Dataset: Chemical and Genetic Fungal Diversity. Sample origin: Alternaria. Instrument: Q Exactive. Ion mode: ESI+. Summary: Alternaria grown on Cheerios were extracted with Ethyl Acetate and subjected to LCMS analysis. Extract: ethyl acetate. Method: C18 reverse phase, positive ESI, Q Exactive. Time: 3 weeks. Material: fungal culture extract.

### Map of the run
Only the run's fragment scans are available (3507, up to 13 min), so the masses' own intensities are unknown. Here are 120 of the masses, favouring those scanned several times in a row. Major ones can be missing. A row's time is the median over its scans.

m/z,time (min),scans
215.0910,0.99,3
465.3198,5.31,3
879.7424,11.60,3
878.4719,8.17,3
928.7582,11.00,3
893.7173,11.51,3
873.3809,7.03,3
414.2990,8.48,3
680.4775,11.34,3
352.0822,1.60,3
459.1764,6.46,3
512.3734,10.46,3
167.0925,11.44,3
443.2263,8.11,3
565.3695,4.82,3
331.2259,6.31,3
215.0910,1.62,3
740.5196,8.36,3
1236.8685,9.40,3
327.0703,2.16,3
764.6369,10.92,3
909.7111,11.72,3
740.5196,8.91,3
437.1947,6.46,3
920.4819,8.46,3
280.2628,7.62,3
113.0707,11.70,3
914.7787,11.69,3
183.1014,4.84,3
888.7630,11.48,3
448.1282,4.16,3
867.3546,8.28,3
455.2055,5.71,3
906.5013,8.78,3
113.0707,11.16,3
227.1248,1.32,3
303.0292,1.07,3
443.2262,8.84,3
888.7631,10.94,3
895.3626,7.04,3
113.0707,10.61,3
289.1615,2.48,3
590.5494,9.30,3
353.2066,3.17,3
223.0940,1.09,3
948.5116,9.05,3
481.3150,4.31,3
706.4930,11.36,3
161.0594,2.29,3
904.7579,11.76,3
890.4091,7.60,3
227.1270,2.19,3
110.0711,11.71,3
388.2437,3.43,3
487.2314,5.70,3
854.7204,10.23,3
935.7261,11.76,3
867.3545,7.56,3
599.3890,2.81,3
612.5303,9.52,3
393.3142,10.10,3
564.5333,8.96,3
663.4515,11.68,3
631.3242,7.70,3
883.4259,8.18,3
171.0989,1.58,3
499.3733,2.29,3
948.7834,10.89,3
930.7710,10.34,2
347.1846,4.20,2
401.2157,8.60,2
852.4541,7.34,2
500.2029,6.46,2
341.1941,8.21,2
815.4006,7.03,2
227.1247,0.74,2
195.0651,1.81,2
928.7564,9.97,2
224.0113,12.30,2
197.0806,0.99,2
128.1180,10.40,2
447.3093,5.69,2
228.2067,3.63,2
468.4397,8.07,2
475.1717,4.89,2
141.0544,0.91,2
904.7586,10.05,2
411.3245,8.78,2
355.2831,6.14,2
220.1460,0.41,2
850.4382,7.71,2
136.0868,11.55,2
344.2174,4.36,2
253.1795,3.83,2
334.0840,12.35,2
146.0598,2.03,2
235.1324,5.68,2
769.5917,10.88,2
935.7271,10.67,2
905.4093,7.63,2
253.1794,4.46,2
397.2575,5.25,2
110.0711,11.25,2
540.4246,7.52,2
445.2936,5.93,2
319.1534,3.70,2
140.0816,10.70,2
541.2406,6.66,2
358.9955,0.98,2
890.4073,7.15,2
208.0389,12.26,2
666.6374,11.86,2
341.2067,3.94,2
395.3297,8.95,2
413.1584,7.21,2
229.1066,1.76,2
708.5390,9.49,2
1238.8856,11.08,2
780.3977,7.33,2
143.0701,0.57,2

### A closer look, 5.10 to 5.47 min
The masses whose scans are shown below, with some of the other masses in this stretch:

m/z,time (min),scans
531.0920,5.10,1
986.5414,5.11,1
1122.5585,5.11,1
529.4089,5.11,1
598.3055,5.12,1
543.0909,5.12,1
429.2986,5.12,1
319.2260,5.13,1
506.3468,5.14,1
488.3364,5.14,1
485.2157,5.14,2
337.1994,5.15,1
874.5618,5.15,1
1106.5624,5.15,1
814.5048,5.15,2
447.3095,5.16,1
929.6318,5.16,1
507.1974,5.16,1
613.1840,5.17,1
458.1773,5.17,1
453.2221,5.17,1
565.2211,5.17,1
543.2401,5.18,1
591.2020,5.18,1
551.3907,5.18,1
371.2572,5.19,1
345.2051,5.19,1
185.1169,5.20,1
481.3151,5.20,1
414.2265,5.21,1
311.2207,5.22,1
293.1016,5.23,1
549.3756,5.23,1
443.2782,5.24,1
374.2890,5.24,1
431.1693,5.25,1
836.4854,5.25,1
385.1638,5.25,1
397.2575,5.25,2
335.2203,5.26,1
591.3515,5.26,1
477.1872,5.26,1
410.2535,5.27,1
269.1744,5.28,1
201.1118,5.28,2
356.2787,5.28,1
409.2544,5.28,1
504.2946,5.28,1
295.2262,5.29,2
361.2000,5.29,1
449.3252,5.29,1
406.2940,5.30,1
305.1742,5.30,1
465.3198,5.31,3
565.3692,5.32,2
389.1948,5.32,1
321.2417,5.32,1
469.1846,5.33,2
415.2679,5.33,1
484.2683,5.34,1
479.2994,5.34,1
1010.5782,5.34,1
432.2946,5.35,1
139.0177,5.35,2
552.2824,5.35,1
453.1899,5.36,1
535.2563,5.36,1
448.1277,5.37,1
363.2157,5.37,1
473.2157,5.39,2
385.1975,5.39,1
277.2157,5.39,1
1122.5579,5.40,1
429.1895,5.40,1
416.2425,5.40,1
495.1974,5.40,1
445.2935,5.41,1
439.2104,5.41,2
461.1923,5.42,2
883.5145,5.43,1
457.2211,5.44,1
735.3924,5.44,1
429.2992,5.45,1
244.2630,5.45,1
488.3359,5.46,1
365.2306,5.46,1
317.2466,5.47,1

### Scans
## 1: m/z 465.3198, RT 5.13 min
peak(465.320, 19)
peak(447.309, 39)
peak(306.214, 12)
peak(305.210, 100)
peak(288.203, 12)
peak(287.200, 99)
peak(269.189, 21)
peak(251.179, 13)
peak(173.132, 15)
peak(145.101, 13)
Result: Ion formula C27H45O6+; adduct and structure open.
Peak assignments:
- 145.101 = C11H13+
- 173.132 = C13H17+
- 251.179 = C19H23+
- 287.200 = C19H27O2+
- 305.210 = C19H29O3+
- 447.309 = C27H43O5+ (loss of H2O)
- 465.320 = C27H45O6+ precursor

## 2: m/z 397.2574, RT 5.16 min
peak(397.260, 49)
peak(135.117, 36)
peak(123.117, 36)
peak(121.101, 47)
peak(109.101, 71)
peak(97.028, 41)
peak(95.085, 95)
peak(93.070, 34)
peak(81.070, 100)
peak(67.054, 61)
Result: Ion formula C22H37O6+; adduct and structure open.
Peak assignments:
- 67.054 = C5H7+
- 81.070 = C6H9+
- 93.070 = C7H9+
- 95.085 = C7H11+
- 97.028 = C5H5O2+
- 109.101 = C8H13+
- 121.101 = C9H13+
- 123.117 = C9H15+
- 135.117 = C10H15+
- 397.260 = C22H37O6+ precursor

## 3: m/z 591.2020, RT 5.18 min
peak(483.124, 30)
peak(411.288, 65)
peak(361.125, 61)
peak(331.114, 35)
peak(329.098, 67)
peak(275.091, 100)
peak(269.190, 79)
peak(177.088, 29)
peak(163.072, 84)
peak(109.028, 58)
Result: Low-mass fragments fit 109.028 C6H5O2+. Candidate ion formulas, none certain: C31H36NaO8S+ 0.10.

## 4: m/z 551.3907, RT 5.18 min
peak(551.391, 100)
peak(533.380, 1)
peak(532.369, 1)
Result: Ion formula probably C30H56NaO7+. A better scan would help confirm this.
Ranked candidates for C30H56O7 [M+Na]+:
- Cryptocaryol A, CCCCCCCCCCCCCCCC(O)CC(O)CC(O)CC(O)CC(O)CC1CC=CC(=O)O1, p=0.12
- none of these, p=0.88
Peak assignments:
- 533.380 = C30H54NaO6+ (loss of H2O)
- 551.391 = C30H56NaO7+ precursor

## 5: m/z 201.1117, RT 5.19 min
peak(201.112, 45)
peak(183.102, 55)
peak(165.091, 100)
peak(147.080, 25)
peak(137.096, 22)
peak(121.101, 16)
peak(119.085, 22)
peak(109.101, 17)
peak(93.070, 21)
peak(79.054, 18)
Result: Ion formula C10H17O4+; adduct and structure open.
Peak assignments:
- 79.054 = C6H7+
- 93.070 = C7H9+
- 109.101 = C8H13+ (loss of C2H4O4)
- 119.085 = C9H11+
- 121.101 = C9H13+ (loss of CH4O4)
- 137.096 = C9H13O+ (loss of CH2O2 + H2O)
- 147.080 = C10H11O+ (loss of 3 H2O)
- 165.091 = C10H13O2+ (loss of 2 H2O)
- 183.102 = C10H15O3+ (loss of H2O)
- 201.112 = C10H17O4+ precursor

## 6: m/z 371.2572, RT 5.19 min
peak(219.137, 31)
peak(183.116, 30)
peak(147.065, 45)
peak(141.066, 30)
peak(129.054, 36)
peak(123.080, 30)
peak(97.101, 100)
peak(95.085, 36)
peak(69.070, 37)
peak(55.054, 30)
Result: Ion formula probably C24H35O3+.
Peak assignments:
- 55.054 = C4H7+
- 69.070 = C5H9+
- 95.085 = C7H11+
- 97.101 = C7H13+
- 123.080 = C8H11O+
- 129.054 = C6H9O3+
- 183.116 = C14H15+
- 219.137 = C14H19O2+

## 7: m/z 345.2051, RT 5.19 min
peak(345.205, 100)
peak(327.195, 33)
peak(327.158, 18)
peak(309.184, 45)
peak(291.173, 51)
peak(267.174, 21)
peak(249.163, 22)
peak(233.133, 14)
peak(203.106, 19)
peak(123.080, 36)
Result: Ion formula C21H29O4+; adduct and structure open.
Peak assignments:
- 123.080 = C8H11O+
- 203.106 = C13H15O2+
- 233.133 = C18H17+
- 249.163 = C19H21+
- 267.174 = C19H23O+ (loss of C2H6O3)
- 291.173 = C21H23O+ (loss of 3 H2O)
- 309.184 = C21H25O2+ (loss of 2 H2O)
- 327.195 = C21H27O3+ (loss of H2O)
- 345.205 = C21H29O4+ precursor

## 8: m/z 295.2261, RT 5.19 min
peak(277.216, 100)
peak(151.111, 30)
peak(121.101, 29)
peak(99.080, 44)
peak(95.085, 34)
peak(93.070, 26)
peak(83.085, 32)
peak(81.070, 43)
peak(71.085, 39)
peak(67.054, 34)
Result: Tentatively the lipid FA 18:3;O (C18H30O3, [M+H]+).
Peak assignments:
- 67.054 = C5H7+
- 71.085 = C5H11+
- 81.070 = C6H9+
- 83.085 = C6H11+
- 93.070 = C7H9+
- 95.085 = C7H11+
- 99.080 = C6H11O+
- 121.101 = C9H13+
- 151.111 = C10H15O+
- 277.216 = C18H29O2+ (loss of H2O)

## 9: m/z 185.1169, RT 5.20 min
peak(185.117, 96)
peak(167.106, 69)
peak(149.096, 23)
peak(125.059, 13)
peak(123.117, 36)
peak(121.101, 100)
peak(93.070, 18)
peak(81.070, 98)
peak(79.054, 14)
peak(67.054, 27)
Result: C10H17O3+; most likely C10H16O3 as [M+H]+. No structure assigned.
Peak assignments:
- 67.054 = C5H7+
- 79.054 = C6H7+
- 81.070 = C6H9+
- 93.070 = C7H9+ (loss of C3H8O3)
- 121.101 = C9H13+ (loss of CH2O2 + H2O)
- 123.117 = C9H15+ (loss of CH2O3)
- 125.059 = C7H9O2+ (loss of C3H8O)
- 149.096 = C10H13O+ (loss of 2 H2O)
- 167.106 = C10H15O2+ (loss of H2O)
- 185.117 = C10H17O3+ precursor

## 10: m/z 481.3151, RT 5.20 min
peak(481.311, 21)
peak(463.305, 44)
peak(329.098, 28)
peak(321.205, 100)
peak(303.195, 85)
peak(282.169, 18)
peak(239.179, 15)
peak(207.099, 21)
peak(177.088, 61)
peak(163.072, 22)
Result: C27H45O7+; most likely C27H44O7 as [M+H]+. No structure assigned.
Peak assignments:
- 239.179 = C18H23+
- 303.195 = C19H27O3+
- 321.205 = C19H29O4+
- 463.305 = C27H43O6+ (loss of H2O)
- 481.311 = C27H45O7+ precursor

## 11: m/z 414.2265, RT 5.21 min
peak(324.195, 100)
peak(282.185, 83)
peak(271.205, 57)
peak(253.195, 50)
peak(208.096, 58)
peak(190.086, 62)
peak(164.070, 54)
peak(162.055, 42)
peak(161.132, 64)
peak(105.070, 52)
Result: Ion formula C24H32NO5+; adduct and structure open.
Peak assignments:
- 105.070 = C8H9+
- 161.132 = C12H17+
- 162.055 = C9H8NO2+
- 164.070 = C9H10NO2+
- 190.086 = C11H12NO2+
- 208.096 = C11H14NO3+
- 253.195 = C19H25+
- 271.205 = C19H27O+
- 282.185 = C19H24NO+
- 324.195 = C21H26NO2+ (loss of C3H6O3)

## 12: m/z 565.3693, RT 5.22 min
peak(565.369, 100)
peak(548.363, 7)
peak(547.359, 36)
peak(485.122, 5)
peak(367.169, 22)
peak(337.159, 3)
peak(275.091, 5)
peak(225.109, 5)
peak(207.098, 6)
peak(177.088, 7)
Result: C30H54NaO8+; most likely C30H54O8 as [M+Na]+. No structure assigned. A better scan would help confirm this.
Peak assignments:
- 177.088 = C9H14NaO2+
- 207.098 = C10H16NaO3+
- 225.109 = C10H18NaO4+
- 547.359 = C30H52NaO7+ (loss of H2O)
- 565.369 = C30H54NaO8+ precursor

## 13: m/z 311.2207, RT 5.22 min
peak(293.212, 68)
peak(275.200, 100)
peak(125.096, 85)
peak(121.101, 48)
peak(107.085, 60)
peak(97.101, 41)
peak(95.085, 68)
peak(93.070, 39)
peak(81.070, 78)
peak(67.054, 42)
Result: Ion formula C18H31O4+; adduct and structure open.
Peak assignments:
- 67.054 = C5H7+
- 81.070 = C6H9+
- 93.070 = C7H9+
- 95.085 = C7H11+
- 97.101 = C7H13+
- 107.085 = C8H11+
- 121.101 = C9H13+
- 125.096 = C8H13O+
- 275.200 = C18H27O2+ (loss of 2 H2O)

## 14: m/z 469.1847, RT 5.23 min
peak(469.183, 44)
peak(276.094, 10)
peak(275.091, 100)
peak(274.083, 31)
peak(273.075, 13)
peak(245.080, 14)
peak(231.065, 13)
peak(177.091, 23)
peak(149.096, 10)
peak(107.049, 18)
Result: Ion formula C26H29O8+; adduct and structure open.
Peak assignments:
- 107.049 = C7H7O+
- 149.096 = C10H13O+
- 177.091 = C11H13O2+
- 231.065 = C13H11O4+
- 245.080 = C14H13O4+
- 273.075 = C15H13O5+
- 274.083 = C15H14O5+•
- 275.091 = C15H15O5+
- 469.183 = C26H29O8+ precursor

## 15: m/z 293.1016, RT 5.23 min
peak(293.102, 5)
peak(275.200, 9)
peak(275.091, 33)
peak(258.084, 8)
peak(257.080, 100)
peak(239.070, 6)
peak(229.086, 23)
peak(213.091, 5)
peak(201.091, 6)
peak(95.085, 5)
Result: Level 3: C15H16O6 | [M+H]+ | Altenuene or isomer | O=C1OC2(C)CC(O)C(O)C=C2c2cc(OC)cc(O)c21.
Peak assignments:
- 201.091 = C13H13O2+ (loss of C2H4O4)
- 213.091 = C14H13O2+ (loss of CH4O4)
- 229.086 = C14H13O3+ (loss of CH2O2 + H2O)
- 239.070 = C15H11O3+ (loss of 3 H2O)
- 257.080 = C15H13O4+ (loss of 2 H2O)
- 275.091 = C15H15O5+ (loss of H2O)
- 293.102 = C15H17O6+ precursor

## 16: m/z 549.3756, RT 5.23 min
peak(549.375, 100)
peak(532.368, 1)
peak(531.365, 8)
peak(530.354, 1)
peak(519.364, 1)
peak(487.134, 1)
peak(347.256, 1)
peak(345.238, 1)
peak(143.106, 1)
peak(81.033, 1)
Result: Ion formula probably C30H54NaO7+.
Peak assignments:
- 81.033 = C5H5O+
- 143.106 = C8H15O2+
- 347.256 = C20H36NaO3+
- 519.364 = C29H52NaO6+ (loss of CH2O)
- 531.365 = C30H52NaO6+ (loss of H2O)
- 549.375 = C30H54NaO7+ precursor

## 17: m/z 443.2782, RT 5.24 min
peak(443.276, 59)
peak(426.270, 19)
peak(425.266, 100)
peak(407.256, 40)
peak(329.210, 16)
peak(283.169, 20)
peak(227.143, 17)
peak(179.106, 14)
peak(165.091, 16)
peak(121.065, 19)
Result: C27H39O5+; most likely C27H38O5 as [M+H]+. No structure assigned.
Peak assignments:
- 121.065 = C8H9O+
- 165.091 = C10H13O2+
- 179.106 = C11H15O2+
- 227.143 = C16H19O+
- 283.169 = C19H23O2+
- 329.210 = C21H29O3+
- 425.266 = C27H37O4+ (loss of H2O)
- 443.276 = C27H39O5+ precursor

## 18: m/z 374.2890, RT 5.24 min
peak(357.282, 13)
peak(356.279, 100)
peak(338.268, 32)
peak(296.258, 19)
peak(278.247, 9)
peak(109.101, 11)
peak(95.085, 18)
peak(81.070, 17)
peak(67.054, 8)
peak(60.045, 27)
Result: Tentatively the lipid Cer 20:1;O4 (C20H39NO5, [M+H]+).
Peak assignments:
- 60.045 = C2H6NO+
- 67.054 = C5H7+
- 81.070 = C6H9+
- 95.085 = C7H11+
- 109.101 = C8H13+
- 278.247 = C18H32NO+
- 296.258 = C18H34NO2+ (loss of C2H6O3)
- 338.268 = C20H36NO3+ (loss of 2 H2O)
- 356.279 = C20H38NO4+ (loss of H2O)

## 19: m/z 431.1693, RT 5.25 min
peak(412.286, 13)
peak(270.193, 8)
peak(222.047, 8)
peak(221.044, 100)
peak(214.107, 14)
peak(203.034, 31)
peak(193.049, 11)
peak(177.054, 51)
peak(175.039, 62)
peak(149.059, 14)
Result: C23H27O8+; most likely C23H26O8 as [M+H]+. No structure assigned.
Peak assignments:
- 149.059 = C9H9O2+
- 175.039 = C10H7O3+
- 177.054 = C10H9O3+
- 193.049 = C10H9O4+
- 203.034 = C11H7O4+
- 221.044 = C11H9O5+

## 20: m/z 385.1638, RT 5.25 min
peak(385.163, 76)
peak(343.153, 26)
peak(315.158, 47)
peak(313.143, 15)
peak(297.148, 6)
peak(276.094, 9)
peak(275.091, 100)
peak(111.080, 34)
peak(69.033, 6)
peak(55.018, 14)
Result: Ion formula C22H25O6+; adduct and structure open.
Peak assignments:
- 55.018 = C3H3O+
- 69.033 = C4H5O+
- 111.080 = C7H11O+
- 275.091 = C15H15O5+
- 297.148 = C19H21O3+ (loss of C3H4O3)
- 313.143 = C19H21O4+ (loss of C3H4O2)
- 315.158 = C19H23O4+ (loss of C3H2O2)
- 343.153 = C20H23O5+ (loss of C2H2O)
- 385.163 = C22H25O6+ precursor

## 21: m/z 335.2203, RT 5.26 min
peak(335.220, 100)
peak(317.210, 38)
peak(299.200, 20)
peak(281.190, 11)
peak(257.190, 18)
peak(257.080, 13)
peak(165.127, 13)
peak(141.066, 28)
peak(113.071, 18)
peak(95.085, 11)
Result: Ion formula C20H31O4+; adduct and structure open.
Peak assignments:
- 95.085 = C7H11+
- 165.127 = C11H17O+
- 257.190 = C18H25O+ (loss of C2H6O3)
- 281.190 = C20H25O+ (loss of 3 H2O)
- 299.200 = C20H27O2+ (loss of 2 H2O)
- 317.210 = C20H29O3+ (loss of H2O)
- 335.220 = C20H31O4+ precursor

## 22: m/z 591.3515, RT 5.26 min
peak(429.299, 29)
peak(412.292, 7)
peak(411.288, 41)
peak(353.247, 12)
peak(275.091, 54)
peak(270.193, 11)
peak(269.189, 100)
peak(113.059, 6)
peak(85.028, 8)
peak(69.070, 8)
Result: C33H51O9+; most likely C33H50O9 as [M+H]+. No structure assigned. Likely class: Steroids and steroid derivatives.
Peak assignments:
- 69.070 = C5H9+
- 85.028 = C4H5O2+
- 113.059 = C6H9O2+
- 269.189 = C19H25O+
- 275.091 = C15H15O5+
- 353.247 = C24H33O2+
- 411.288 = C27H39O3+
- 429.299 = C27H41O4+

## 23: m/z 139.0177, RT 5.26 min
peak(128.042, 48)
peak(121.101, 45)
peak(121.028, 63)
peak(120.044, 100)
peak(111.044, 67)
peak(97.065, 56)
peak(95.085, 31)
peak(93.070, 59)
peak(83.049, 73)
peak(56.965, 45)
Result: Probably not a sample metabolite as such: calcium adduct ion, CaC4H7N2O+. A better scan would help confirm this.

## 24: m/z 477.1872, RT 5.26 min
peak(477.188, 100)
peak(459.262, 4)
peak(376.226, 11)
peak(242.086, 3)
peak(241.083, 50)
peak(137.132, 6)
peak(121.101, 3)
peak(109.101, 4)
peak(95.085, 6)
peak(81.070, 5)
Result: C26H30NaO7+; most likely C26H30O7 as [M+Na]+. No structure assigned.
Peak assignments:
- 81.070 = C6H9+
- 95.085 = C7H11+
- 109.101 = C8H13+
- 121.101 = C9H13+
- 137.132 = C10H17+
- 241.083 = C13H14NaO3+
- 477.188 = C26H30NaO7+ precursor

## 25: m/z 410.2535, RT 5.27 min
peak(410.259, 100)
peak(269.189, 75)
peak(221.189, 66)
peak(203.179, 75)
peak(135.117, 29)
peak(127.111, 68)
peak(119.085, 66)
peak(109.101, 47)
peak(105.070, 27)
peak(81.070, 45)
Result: C22H36NO6+; most likely C22H32O6 as [M+NH4]+. No structure assigned. Likely class: Prenol lipids.
Peak assignments:
- 81.070 = C6H9+
- 105.070 = C8H9+
- 109.101 = C8H13+
- 119.085 = C9H11+
- 127.111 = C8H15O+
- 135.117 = C10H15+
- 203.179 = C15H23+
- 221.189 = C15H25O+
- 269.189 = C19H25O+

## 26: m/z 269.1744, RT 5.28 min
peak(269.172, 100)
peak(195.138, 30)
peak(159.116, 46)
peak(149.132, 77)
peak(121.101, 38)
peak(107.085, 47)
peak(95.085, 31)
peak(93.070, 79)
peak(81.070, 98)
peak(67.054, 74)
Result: Candidate ion formulas, none certain: C15H25O4+ 0.85. Assuming C15H25O4+: fragments: 195.138 C12H19O2+, 159.116 C12H15+, 149.132 C11H17+, 121.101 C9H13+, 107.085 C8H11+, 95.085 C7H11+, 93.070 C7H9+, 81.070 C6H9+, 67.054 C5H7+.

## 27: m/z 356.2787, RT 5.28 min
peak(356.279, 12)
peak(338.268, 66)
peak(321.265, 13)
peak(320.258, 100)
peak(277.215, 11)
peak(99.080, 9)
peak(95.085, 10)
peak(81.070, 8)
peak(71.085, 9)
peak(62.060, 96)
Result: Comes out with scan 18, and the two masses fit one molecule, C20H39NO5, as [M+H]+ there and [M+H-H2O]+ here. The ion is then C20H38NO4+.
Peak assignments:
- 62.060 = C2H8NO+
- 71.085 = C5H11+
- 81.070 = C6H9+
- 95.085 = C7H11+
- 99.080 = C6H11O+
- 277.215 = C18H29O2+
- 320.258 = C20H34NO2+ (loss of 2 H2O)
- 321.265 = C20H35NO2+•
- 338.268 = C20H36NO3+ (loss of H2O)
- 356.279 = C20H38NO4+ precursor

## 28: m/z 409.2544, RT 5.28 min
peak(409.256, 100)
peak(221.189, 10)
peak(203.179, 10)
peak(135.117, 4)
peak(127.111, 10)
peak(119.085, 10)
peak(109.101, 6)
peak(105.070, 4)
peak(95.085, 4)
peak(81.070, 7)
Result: C21H38NaO6+; most likely C21H38O6 as [M+Na]+. No structure assigned. This ion alone may not settle the call.
Peak assignments:
- 81.070 = C6H9+
- 95.085 = C7H11+
- 105.070 = C8H9+
- 109.101 = C8H13+
- 119.085 = C9H11+
- 127.111 = C8H15O+
- 135.117 = C10H15+
- 203.179 = C15H23+
- 221.189 = C15H25O+
- 409.256 = C21H38NaO6+ precursor

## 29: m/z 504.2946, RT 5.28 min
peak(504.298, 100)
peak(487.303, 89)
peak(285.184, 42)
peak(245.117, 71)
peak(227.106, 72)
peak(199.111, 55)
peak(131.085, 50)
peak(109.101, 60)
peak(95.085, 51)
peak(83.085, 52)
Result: Ion formula probably C28H42NO7+. A better scan would help confirm this.
Peak assignments:
- 83.085 = C6H11+
- 95.085 = C7H11+
- 109.101 = C8H13+
- 131.085 = C10H11+
- 199.111 = C14H15O+
- 227.106 = C15H15O2+
- 245.117 = C15H17O3+
- 285.184 = C19H25O2+
- 504.298 = C28H42NO7+ precursor

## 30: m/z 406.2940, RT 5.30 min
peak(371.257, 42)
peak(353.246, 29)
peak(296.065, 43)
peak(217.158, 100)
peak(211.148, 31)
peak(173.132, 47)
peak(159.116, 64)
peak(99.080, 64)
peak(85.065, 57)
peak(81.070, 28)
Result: Ion formula probably C24H40NO4+.
Peak assignments:
- 81.070 = C6H9+
- 85.065 = C5H9O+
- 99.080 = C6H11O+
- 159.116 = C12H15+
- 173.132 = C13H17+
- 211.148 = C16H19+
- 217.158 = C15H21O+
- 353.246 = C24H33O2+ (loss of 2 H2O + NH3)
- 371.257 = C24H35O3+ (loss of H2O + NH3)

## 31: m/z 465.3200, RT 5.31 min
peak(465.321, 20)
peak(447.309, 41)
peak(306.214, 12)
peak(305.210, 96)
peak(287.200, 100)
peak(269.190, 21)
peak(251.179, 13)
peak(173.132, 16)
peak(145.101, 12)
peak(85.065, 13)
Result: Ion formula C27H45O6+; adduct and structure open.
Peak assignments:
- 85.065 = C5H9O+
- 145.101 = C11H13+
- 173.132 = C13H17+
- 251.179 = C19H23+
- 287.200 = C19H27O2+
- 305.210 = C19H29O3+
- 447.309 = C27H43O5+ (loss of H2O)
- 465.321 = C27H45O6+ precursor

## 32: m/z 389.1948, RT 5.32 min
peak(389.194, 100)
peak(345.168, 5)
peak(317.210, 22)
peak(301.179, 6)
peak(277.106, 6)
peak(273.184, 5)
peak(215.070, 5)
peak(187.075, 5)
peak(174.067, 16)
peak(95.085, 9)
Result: Ion formula C22H29O6+; adduct and structure open.
Peak assignments:
- 95.085 = C7H11+
- 174.067 = C11H10O2+•
- 187.075 = C12H11O2+
- 215.070 = C13H11O3+
- 273.184 = C18H25O2+
- 277.106 = C15H17O5+
- 301.179 = C19H25O3+ (loss of C3H4O3)
- 317.210 = C20H29O3+ (loss of C2O3)
- 345.168 = C20H25O5+ (loss of C2H4O)
- 389.194 = C22H29O6+ precursor

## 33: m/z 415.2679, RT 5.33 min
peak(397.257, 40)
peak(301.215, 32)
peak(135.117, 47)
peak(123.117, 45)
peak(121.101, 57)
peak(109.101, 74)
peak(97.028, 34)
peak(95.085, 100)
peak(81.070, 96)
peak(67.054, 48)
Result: C22H39O7+; most likely C22H38O7 as [M+H]+. No structure assigned.
Peak assignments:
- 67.054 = C5H7+
- 81.070 = C6H9+
- 95.085 = C7H11+
- 97.028 = C5H5O2+
- 109.101 = C8H13+
- 121.101 = C9H13+
- 123.117 = C9H15+
- 135.117 = C10H15+
- 301.215 = C20H29O2+
- 397.257 = C22H37O6+ (loss of H2O)

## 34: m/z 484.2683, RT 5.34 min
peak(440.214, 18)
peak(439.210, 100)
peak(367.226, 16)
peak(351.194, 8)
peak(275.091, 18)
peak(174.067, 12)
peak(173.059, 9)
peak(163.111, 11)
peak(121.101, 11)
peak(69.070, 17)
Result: Ion formula probably C28H38NO6+. A better scan would help confirm this.
Peak assignments:
- 69.070 = C5H9+
- 121.101 = C9H13+
- 163.111 = C11H15O+
- 173.059 = C11H9O2+
- 174.067 = C11H10O2+•
- 275.091 = C15H15O5+
- 351.194 = C23H27O3+
- 367.226 = C24H31O3+
- 439.210 = C26H31O6+ (loss of C2H7N)

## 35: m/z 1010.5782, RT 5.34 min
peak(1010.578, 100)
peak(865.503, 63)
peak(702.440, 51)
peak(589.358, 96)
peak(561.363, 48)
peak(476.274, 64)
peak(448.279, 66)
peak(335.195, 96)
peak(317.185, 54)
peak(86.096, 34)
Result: Low-mass fragments fit 86.096 C5H12N+. Often a marker: 86.096 (leucine or isoleucine immonium); isomers are possible.

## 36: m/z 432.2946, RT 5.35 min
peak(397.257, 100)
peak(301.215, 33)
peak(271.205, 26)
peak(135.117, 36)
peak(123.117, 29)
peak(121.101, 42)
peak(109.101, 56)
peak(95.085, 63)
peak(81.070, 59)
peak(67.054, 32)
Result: Appears at about the same time as scan 33, and the two masses fit one molecule, C22H38O7, as [M+H]+ there and [M+NH4]+ here. The ion is then C22H42NO7+.
Peak assignments:
- 67.054 = C5H7+
- 81.070 = C6H9+
- 95.085 = C7H11+
- 109.101 = C8H13+
- 121.101 = C9H13+
- 123.117 = C9H15+
- 135.117 = C10H15+
- 271.205 = C19H27O+
- 301.215 = C20H29O2+
- 397.257 = C22H37O6+ (loss of H2O + NH3)

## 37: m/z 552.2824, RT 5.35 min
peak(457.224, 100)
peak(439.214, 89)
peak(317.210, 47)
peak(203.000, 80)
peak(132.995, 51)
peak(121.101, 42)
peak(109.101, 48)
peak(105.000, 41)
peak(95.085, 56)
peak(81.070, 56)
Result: Low-mass fragments fit 121.101 C9H13+, 109.101 C8H13+, 95.085 C7H11+, 81.070 C6H9+. Candidate ion formulas, none certain: C25H46NO10S+ 0.12.

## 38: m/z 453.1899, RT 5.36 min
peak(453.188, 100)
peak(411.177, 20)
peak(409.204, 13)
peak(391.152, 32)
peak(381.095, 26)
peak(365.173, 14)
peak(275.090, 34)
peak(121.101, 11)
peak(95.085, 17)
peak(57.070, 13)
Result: Ion formula probably C26H29O7+.
Peak assignments:
- 57.070 = C4H9+
- 95.085 = C7H11+
- 121.101 = C9H13+
- 275.090 = C15H15O5+
- 365.173 = C23H25O4+ (loss of C3H4O3)
- 381.095 = C21H17O7+ (loss of C5H12)
- 391.152 = C24H23O5+ (loss of C2H6O2)
- 453.188 = C26H29O7+ precursor

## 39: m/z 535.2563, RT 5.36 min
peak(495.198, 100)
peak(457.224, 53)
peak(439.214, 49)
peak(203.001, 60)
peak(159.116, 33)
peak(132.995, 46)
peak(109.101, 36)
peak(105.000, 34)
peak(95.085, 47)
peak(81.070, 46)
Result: Low-mass fragments fit 159.116 C12H15+, 109.101 C8H13+, 95.085 C7H11+, 81.070 C6H9+.

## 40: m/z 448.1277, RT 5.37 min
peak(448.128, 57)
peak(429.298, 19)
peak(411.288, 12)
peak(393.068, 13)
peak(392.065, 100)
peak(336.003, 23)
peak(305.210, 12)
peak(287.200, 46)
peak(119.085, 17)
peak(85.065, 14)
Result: Neutral losses: C4H8 to 392.065. Low-mass fragments fit 119.085 C9H11+, 85.065 C5H9O+.

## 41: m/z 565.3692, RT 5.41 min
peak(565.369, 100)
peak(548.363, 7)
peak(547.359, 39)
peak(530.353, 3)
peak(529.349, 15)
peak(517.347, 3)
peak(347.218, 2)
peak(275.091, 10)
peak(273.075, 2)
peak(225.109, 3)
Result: C30H54NaO8+; most likely C30H54O8 as [M+Na]+. No structure assigned.
Peak assignments:
- 225.109 = C10H18NaO4+
- 347.218 = C19H32NaO4+
- 517.347 = C29H50NaO6+ (loss of CH4O2)
- 547.359 = C30H52NaO7+ (loss of H2O)
- 565.369 = C30H54NaO8+ precursor

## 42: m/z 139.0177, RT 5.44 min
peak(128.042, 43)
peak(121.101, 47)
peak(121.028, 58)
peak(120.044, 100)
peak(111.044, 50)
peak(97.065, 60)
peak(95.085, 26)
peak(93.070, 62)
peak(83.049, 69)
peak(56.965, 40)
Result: Probably not a sample metabolite as such: calcium adduct ion, CaC4H7N2O+. A better scan would help confirm this.

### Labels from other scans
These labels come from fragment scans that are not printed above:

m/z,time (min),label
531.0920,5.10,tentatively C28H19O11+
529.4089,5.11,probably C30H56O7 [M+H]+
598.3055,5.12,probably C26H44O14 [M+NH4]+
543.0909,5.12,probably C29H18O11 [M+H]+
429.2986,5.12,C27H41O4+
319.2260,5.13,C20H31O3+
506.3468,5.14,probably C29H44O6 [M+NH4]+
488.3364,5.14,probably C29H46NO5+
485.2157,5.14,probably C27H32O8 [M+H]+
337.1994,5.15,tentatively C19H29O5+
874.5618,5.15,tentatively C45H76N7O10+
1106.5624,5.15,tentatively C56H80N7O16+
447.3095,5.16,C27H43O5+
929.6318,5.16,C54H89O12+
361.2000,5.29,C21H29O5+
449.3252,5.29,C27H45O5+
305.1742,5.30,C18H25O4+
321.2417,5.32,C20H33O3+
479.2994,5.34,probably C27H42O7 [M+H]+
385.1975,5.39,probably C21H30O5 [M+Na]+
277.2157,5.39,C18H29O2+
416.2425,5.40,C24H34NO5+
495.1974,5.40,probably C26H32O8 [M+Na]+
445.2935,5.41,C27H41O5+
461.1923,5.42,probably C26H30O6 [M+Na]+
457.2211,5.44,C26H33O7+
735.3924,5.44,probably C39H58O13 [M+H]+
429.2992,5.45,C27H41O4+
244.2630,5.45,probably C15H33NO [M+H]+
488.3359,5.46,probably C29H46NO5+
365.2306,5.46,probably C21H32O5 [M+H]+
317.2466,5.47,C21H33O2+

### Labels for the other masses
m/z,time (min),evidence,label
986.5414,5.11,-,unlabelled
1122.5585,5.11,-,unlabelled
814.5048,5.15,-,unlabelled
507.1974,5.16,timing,probably [M+Na]+ of the molecule that gives 485.2157 (C27H32O8)
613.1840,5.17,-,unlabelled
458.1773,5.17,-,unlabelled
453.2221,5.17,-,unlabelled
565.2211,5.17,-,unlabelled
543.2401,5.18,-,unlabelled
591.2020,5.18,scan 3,unlabelled
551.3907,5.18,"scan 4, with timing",probably [M+Na]+ of the molecule that gives 529.4089 (C30H56O7)
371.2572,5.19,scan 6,tentatively C24H35O3+
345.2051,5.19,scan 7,C21H29O4+
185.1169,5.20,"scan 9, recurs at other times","probably C10H16O3 [M+H]+ (perhaps background, or a peak's tail)"
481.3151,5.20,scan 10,probably C27H44O7 [M+H]+
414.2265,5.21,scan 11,C24H32NO5+
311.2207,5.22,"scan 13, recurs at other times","C18H31O4+ (perhaps background, or a peak's tail)"
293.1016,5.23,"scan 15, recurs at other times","tentatively Altenuene or an isomer, C15H16O6 [M+H]+ (perhaps background, or a peak's tail)"
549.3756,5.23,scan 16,tentatively C30H54NaO7+
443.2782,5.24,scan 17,probably C27H38O5 [M+H]+
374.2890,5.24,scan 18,"tentatively Cer 20:1;O4, C20H39NO5 [M+H]+"
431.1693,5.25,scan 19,probably C23H26O8 [M+H]+
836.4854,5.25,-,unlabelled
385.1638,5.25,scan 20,C22H25O6+
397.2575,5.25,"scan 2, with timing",probably [M+H-H2O]+ of the molecule that gives 415.2679 (C22H38O7)
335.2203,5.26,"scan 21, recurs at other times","C20H31O4+ (perhaps background, or a peak's tail)"
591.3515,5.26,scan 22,probably C33H50O9 [M+H]+
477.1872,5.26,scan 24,probably C26H30O7 [M+Na]+
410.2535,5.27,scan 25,probably C22H32O6 [M+NH4]+
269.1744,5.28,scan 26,unlabelled
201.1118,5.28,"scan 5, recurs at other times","C10H17O4+ (perhaps background, or a peak's tail)"
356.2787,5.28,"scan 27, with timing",probably [M+H-H2O]+ of the molecule that gives 374.2890 (tentatively Cer 20:1;O4)
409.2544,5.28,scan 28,probably C21H38O6 [M+Na]+
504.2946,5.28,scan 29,tentatively C28H42NO7+
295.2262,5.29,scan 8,"tentatively FA 18:3;O, C18H30O3 [M+H]+"
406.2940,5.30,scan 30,tentatively C24H40NO4+
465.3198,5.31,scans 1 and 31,C27H45O6+
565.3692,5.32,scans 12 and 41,probably C30H54O8 [M+Na]+
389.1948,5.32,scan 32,C22H29O6+
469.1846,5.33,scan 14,C26H29O8+
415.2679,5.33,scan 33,probably C22H38O7 [M+H]+
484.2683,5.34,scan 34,tentatively C28H38NO6+
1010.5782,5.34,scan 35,unlabelled
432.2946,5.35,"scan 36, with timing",probably [M+NH4]+ of the molecule that gives 415.2679 (C22H38O7)
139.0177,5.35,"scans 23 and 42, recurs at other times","probably a calcium adduct ion (perhaps background, or a peak's tail)"
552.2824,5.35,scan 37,unlabelled
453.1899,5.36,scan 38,tentatively C26H29O7+
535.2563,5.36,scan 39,unlabelled
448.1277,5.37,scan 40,unlabelled
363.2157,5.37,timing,probably [M+H]+ of the molecule that gives 385.1975 (C21H30O5)
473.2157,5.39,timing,probably [M+H]+ of the molecule that gives 495.1974 (C26H32O8)
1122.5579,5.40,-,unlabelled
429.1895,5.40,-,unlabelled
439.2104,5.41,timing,probably [M+H]+ of the molecule that gives 461.1923 (C26H30O6)
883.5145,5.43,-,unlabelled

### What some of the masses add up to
- At 5.11 min, 2 masses probably come from one molecule, C30H56O7: 529.4089 [M+H]+ and 551.3907 [M+Na]+.
- At 5.14 min, 2 masses probably come from one molecule, C27H32O8: 485.2157 [M+H]+ and 507.1974 [M+Na]+.
- At 5.24 min, 2 masses probably come from one molecule, tentatively Cer 20:1;O4 (C20H39NO5): 374.2890 [M+H]+ and 356.2787 [M+H-H2O]+.
- At 5.33 min, 3 masses probably come from one molecule, C22H38O7: 415.2679 [M+H]+, 432.2946 [M+NH4]+ and 397.2575 [M+H-H2O]+.
- At 5.39 min, 2 masses probably come from one molecule, C21H30O5: 385.1975 [M+Na]+ and 363.2157 [M+H]+.
- At 5.40 min, 2 masses probably come from one molecule, C26H32O8: 495.1974 [M+Na]+ and 473.2157 [M+H]+.
- At 5.42 min, 2 masses probably come from one molecule, C26H30O6: 461.1923 [M+Na]+ and 439.2104 [M+H]+.